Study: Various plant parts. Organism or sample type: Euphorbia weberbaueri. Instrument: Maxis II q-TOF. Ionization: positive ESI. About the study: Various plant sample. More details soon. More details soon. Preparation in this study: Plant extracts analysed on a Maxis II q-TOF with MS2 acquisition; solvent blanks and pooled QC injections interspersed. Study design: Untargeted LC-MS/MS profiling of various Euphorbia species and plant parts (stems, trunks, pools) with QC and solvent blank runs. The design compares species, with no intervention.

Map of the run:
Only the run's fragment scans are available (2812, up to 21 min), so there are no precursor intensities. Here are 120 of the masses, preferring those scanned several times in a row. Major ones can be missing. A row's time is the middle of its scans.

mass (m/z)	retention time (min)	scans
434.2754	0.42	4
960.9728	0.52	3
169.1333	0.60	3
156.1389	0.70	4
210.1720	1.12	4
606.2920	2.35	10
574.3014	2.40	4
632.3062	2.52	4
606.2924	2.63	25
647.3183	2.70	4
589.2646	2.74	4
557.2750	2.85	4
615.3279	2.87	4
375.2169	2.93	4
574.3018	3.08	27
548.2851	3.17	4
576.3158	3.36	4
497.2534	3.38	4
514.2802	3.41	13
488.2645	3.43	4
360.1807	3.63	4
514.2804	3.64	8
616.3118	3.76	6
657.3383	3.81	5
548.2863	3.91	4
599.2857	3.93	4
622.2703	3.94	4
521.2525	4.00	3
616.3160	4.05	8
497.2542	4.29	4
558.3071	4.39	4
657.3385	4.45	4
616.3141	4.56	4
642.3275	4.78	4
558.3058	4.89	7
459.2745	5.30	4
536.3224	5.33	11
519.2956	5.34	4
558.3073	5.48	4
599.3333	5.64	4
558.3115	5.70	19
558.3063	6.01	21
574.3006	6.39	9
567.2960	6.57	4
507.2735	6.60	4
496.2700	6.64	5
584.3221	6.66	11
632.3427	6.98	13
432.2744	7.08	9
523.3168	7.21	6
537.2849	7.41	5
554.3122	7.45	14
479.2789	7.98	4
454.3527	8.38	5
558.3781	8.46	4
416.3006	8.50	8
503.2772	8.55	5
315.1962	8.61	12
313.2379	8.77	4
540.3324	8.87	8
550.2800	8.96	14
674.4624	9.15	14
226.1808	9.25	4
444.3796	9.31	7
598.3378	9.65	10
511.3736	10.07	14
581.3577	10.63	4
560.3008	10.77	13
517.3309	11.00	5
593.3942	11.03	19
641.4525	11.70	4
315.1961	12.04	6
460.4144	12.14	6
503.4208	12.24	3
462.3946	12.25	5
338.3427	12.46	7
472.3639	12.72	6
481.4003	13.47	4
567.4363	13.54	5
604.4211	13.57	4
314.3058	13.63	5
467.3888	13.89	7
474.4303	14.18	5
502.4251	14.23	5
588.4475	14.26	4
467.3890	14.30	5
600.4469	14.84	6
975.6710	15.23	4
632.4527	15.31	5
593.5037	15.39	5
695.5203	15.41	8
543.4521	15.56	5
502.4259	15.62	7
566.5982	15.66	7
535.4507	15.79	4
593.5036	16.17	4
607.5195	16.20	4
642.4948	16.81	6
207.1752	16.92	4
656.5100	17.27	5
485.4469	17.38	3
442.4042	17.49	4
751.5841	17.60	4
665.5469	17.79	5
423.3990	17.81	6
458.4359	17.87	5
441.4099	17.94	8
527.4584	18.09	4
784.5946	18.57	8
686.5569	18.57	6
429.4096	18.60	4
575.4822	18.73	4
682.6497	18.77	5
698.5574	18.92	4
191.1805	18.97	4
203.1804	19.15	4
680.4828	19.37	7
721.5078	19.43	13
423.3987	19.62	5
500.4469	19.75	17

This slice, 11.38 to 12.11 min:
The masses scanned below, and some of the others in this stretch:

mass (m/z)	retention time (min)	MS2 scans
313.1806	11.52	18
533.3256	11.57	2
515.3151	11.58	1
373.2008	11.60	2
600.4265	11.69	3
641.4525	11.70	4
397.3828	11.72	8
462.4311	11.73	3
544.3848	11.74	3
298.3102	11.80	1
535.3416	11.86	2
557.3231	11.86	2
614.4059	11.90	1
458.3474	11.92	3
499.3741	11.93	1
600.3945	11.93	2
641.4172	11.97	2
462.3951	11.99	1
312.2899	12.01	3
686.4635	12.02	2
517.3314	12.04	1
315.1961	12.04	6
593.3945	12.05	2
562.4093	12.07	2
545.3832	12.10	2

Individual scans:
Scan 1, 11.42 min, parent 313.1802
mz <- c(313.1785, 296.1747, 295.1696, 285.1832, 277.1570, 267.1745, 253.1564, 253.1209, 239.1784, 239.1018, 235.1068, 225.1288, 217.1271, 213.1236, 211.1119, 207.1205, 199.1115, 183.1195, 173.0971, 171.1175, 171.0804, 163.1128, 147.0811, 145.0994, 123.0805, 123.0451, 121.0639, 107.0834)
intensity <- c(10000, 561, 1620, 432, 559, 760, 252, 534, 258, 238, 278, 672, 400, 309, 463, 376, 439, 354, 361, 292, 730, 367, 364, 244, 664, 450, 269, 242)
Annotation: Mass differences fit H2O to 295.1696, CO to 285.1832, 2 H2O to 277.1570, CH2O2 to 267.1745. The ion is C20H25O3+. A better scan would help confirm this. Estimated probability 0.94.

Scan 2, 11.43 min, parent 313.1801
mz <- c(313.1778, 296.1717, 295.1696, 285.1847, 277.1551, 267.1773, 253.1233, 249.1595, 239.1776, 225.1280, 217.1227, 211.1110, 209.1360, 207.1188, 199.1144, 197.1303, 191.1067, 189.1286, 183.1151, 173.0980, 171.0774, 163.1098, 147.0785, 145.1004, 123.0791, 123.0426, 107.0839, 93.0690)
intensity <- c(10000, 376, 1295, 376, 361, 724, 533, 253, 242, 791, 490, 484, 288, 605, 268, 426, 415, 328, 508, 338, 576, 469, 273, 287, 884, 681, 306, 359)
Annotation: Mass differences fit H2O to 295.1696, CO to 285.1847, C2H2O3 to 239.1776. The ion is C20H25O3+. A better scan would help confirm this. Estimated probability 0.94.

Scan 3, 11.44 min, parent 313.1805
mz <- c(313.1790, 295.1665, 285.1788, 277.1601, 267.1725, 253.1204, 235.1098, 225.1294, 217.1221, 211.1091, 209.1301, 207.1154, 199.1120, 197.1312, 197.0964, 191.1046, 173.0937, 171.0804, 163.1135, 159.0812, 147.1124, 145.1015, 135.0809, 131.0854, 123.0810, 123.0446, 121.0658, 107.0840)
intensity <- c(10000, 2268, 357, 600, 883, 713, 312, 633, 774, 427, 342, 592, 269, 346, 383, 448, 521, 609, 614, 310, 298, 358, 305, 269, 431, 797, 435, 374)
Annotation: Best ion formula, uncertain: C20H25O3+. Estimated probability 0.74.

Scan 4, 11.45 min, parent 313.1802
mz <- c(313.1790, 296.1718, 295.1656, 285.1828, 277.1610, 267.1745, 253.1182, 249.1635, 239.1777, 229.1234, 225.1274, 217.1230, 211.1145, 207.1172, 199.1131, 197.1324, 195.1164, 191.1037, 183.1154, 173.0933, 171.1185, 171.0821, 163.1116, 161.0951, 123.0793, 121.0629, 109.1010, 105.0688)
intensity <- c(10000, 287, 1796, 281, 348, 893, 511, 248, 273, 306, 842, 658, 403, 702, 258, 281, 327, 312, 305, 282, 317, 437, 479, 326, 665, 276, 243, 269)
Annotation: Mass differences fit CO to 285.1828, 2 H2O to 277.1610, CH2O2 to 267.1745, C2H2O3 to 239.1777. Best ion formula, uncertain: C20H25O3+. Estimated probability 0.74.

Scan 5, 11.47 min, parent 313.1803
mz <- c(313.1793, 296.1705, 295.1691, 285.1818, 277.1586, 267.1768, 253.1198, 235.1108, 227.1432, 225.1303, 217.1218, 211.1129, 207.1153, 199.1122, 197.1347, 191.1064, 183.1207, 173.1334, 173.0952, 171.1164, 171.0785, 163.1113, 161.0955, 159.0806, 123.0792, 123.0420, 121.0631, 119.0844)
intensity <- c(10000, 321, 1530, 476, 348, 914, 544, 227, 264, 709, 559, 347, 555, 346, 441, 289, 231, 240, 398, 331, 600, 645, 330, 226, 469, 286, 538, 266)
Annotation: Mass differences fit H2O to 295.1691, 2 H2O to 277.1586, CH2O2 to 267.1768. Best ion formula, uncertain: C20H25O3+. Estimated probability 0.76.

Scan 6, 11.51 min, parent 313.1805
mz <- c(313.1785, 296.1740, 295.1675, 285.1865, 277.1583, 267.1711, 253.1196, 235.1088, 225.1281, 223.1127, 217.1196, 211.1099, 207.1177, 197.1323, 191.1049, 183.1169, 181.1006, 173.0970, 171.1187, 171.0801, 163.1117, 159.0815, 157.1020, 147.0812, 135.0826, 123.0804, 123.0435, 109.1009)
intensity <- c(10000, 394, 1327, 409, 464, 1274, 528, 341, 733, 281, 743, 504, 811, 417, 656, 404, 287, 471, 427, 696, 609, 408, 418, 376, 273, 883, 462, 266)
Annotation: Mass differences fit H2O to 295.1675, CO to 285.1865, 2 H2O to 277.1583. The ion is C20H25O3+. A better scan would help confirm this. Estimated probability 0.97.

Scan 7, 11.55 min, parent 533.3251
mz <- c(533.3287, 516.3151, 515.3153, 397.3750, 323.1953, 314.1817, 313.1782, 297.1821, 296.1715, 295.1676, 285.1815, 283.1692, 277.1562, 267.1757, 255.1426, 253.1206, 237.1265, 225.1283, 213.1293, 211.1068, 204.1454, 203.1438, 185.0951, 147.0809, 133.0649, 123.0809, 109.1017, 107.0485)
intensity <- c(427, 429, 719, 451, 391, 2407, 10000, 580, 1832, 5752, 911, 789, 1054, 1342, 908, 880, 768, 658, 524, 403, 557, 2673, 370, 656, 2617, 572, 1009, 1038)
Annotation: The ion is C34H45O5+. Estimated probability 0.91.

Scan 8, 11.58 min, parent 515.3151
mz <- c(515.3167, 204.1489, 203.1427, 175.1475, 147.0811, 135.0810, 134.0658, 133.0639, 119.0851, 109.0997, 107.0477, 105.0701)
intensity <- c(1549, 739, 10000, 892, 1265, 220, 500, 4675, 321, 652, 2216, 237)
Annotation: Best ion formula, uncertain: C34H43O4+. Another ion of the same compound would help confirm this. Estimated probability 0.88.

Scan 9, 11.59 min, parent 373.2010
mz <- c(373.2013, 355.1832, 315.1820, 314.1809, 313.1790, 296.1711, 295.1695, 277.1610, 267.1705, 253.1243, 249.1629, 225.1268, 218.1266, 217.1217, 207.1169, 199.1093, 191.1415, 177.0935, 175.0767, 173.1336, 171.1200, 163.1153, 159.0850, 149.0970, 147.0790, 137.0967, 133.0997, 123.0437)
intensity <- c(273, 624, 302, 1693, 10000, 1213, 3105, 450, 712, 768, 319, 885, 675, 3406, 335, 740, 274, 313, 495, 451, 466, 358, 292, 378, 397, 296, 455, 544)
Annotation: Mass differences fit C2H4O2 to 313.1790. Ion C22H29O5+, likely [M+H]+ of C22H28O5; structure open. Estimated probability 0.83.

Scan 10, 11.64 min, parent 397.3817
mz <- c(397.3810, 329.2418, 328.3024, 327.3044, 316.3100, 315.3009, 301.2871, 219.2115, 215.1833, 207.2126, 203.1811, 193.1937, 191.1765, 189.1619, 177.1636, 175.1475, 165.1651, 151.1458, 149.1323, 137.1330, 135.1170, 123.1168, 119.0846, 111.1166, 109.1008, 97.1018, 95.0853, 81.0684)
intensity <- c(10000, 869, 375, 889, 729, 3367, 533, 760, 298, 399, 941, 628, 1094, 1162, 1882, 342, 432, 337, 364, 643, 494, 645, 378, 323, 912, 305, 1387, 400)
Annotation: The ion is C29H49+. Estimated probability 0.97.

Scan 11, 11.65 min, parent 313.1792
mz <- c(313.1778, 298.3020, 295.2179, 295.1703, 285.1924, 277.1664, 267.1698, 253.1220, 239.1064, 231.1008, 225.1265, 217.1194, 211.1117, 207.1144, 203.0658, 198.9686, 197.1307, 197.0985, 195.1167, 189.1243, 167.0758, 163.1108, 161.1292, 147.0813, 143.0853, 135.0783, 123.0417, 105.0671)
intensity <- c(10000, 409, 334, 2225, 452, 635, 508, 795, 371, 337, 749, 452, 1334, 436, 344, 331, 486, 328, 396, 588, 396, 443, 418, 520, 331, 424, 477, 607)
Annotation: Mass differences fit H2O to 295.1703. Ion C20H25O3+, likely [M+H]+ of C20H24O3; structure open. Estimated probability 0.73.

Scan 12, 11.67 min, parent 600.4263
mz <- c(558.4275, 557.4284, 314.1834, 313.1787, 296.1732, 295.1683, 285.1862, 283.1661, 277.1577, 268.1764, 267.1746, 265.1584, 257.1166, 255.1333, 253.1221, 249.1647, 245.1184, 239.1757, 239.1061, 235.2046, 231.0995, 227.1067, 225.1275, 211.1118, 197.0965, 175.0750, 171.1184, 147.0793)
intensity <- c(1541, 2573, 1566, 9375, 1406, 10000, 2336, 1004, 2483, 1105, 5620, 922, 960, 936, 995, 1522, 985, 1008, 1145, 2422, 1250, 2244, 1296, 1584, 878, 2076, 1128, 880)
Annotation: Tentative formulas, best first: C36H58NO6+, score 0.58. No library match.

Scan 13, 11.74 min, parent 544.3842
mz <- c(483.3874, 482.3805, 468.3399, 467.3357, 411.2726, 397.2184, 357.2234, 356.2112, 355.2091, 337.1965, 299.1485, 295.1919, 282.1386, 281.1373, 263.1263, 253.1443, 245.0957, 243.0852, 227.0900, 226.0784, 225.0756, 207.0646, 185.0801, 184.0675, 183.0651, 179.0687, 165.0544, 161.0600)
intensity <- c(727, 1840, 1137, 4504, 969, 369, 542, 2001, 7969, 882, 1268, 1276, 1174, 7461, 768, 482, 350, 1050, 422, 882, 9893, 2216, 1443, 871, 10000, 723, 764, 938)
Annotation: Best ion formula, uncertain: C29H54NO8+. Estimated probability 0.57.

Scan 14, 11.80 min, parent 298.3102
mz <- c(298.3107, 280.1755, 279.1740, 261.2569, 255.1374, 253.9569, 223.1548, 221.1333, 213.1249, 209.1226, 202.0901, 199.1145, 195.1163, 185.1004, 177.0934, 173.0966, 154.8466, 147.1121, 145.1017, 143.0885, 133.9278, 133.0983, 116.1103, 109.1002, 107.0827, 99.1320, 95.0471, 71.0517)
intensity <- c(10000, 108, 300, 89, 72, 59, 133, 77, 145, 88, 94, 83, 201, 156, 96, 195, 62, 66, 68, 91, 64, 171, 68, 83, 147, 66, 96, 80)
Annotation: Best ion formula, uncertain: C19H40NO+.

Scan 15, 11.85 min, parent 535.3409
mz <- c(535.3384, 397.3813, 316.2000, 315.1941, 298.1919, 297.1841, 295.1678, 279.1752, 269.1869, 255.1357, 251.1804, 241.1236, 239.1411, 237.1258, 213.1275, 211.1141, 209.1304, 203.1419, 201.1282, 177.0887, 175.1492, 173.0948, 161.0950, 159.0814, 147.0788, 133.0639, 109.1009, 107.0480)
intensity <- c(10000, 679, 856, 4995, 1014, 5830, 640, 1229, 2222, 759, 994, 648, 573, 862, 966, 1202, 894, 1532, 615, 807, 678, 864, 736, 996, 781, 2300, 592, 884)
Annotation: Tentative formulas, best first: C34H47O5+, score 0.30. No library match.

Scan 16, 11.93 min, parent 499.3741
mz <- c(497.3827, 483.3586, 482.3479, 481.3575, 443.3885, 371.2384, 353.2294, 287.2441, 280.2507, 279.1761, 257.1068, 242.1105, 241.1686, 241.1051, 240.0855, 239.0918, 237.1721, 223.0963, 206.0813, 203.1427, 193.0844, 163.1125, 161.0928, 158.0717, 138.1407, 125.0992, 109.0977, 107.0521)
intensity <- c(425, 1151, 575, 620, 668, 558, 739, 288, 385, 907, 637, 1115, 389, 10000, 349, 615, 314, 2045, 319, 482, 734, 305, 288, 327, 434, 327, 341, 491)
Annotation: Best ion formula, uncertain: C32H51O4+. A better scan would help confirm this. Some main peaks are unassigned, so the spectrum may be mixed.

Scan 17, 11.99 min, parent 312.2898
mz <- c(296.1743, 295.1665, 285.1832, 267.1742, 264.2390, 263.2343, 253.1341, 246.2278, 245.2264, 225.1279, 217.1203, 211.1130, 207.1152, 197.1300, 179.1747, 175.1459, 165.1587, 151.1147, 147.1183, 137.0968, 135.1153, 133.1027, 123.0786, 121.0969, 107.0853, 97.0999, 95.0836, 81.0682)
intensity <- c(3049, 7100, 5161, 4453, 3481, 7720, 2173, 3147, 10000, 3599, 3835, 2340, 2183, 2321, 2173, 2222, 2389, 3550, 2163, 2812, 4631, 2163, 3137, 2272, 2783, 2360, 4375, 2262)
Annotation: Best ion formula, uncertain: C19H38NO2+. Some main peaks are unassigned, so the spectrum may be mixed.

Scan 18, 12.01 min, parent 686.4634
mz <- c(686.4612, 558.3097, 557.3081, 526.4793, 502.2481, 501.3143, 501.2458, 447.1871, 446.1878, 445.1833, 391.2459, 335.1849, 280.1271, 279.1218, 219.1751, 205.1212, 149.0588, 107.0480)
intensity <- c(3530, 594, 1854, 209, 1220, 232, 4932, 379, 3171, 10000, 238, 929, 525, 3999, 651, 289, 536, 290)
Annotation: Ion C40H64NO8+, likely [M+NH4]+ of C40H60O8; structure open. Estimated probability 0.74.
Candidates for C40H60O8 [M+NH4]+, with the chance of each: 17% CC(C)(C)c1cc(CCC(=O)OCC2(COC(=O)CCc3cc(C(C)(C)C)c(O)c(C(C)(C)C)c3)COCOC2)cc(C(C)(C)C)c1O (in silico); 83% not listed

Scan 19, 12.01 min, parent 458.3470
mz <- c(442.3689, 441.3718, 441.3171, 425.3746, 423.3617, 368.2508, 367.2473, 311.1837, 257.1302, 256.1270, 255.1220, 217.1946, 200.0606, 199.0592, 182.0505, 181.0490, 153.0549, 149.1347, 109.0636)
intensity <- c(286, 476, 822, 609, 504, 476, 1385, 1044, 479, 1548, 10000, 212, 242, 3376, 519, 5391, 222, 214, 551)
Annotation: No confident formula. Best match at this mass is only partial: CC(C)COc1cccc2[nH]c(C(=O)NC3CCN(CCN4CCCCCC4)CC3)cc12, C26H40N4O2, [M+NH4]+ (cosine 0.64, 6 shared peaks).

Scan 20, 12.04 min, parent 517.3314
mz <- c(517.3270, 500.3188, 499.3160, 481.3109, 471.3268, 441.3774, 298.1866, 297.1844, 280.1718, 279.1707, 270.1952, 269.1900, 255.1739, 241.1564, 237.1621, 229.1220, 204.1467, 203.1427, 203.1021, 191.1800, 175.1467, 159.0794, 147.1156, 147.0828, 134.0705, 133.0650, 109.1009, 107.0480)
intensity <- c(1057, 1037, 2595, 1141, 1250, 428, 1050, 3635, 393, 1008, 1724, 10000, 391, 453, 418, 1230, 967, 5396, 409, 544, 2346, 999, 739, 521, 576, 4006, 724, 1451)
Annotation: Mass differences fit H2O to 499.3160, 2 H2O to 481.3109, CH2O2 to 471.3268. Tentative formulas, best first: C34H45O4+, score 0.66. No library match.

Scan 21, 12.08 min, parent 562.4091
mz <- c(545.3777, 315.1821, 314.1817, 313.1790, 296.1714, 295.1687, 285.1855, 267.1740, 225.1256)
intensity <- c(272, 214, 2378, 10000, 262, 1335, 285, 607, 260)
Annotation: Best ion formula, uncertain: C33H56NO6+. Some main peaks are unassigned, so the spectrum may be mixed.

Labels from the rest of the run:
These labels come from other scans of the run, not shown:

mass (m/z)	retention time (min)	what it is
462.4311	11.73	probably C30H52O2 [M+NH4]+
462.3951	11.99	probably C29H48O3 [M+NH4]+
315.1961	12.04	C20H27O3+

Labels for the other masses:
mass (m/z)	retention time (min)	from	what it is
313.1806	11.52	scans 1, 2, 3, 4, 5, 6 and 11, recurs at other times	probably C20H24O3 [M+H]+ (perhaps background, or a peak's tail)
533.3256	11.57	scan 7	C34H45O5+
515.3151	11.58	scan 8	tentatively C34H43O4+
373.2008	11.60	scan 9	probably C22H28O5 [M+H]+
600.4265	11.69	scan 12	unassigned
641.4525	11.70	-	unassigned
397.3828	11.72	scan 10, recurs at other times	C29H49+ (perhaps background, or a peak's tail)
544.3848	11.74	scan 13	tentatively C29H54NO8+
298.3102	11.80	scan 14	tentatively C19H40NO+
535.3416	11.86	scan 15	unassigned
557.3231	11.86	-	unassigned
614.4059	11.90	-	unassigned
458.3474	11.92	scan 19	unassigned
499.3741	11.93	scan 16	tentatively C32H51O4+ (the spectrum may be mixed)
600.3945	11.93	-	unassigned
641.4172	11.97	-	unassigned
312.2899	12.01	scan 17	tentatively C19H38NO2+ (the spectrum may be mixed)
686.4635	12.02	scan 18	probably C40H60O8 [M+NH4]+
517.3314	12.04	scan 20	unassigned
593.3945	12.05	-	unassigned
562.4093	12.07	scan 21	tentatively C33H56NO6+ (the spectrum may be mixed)
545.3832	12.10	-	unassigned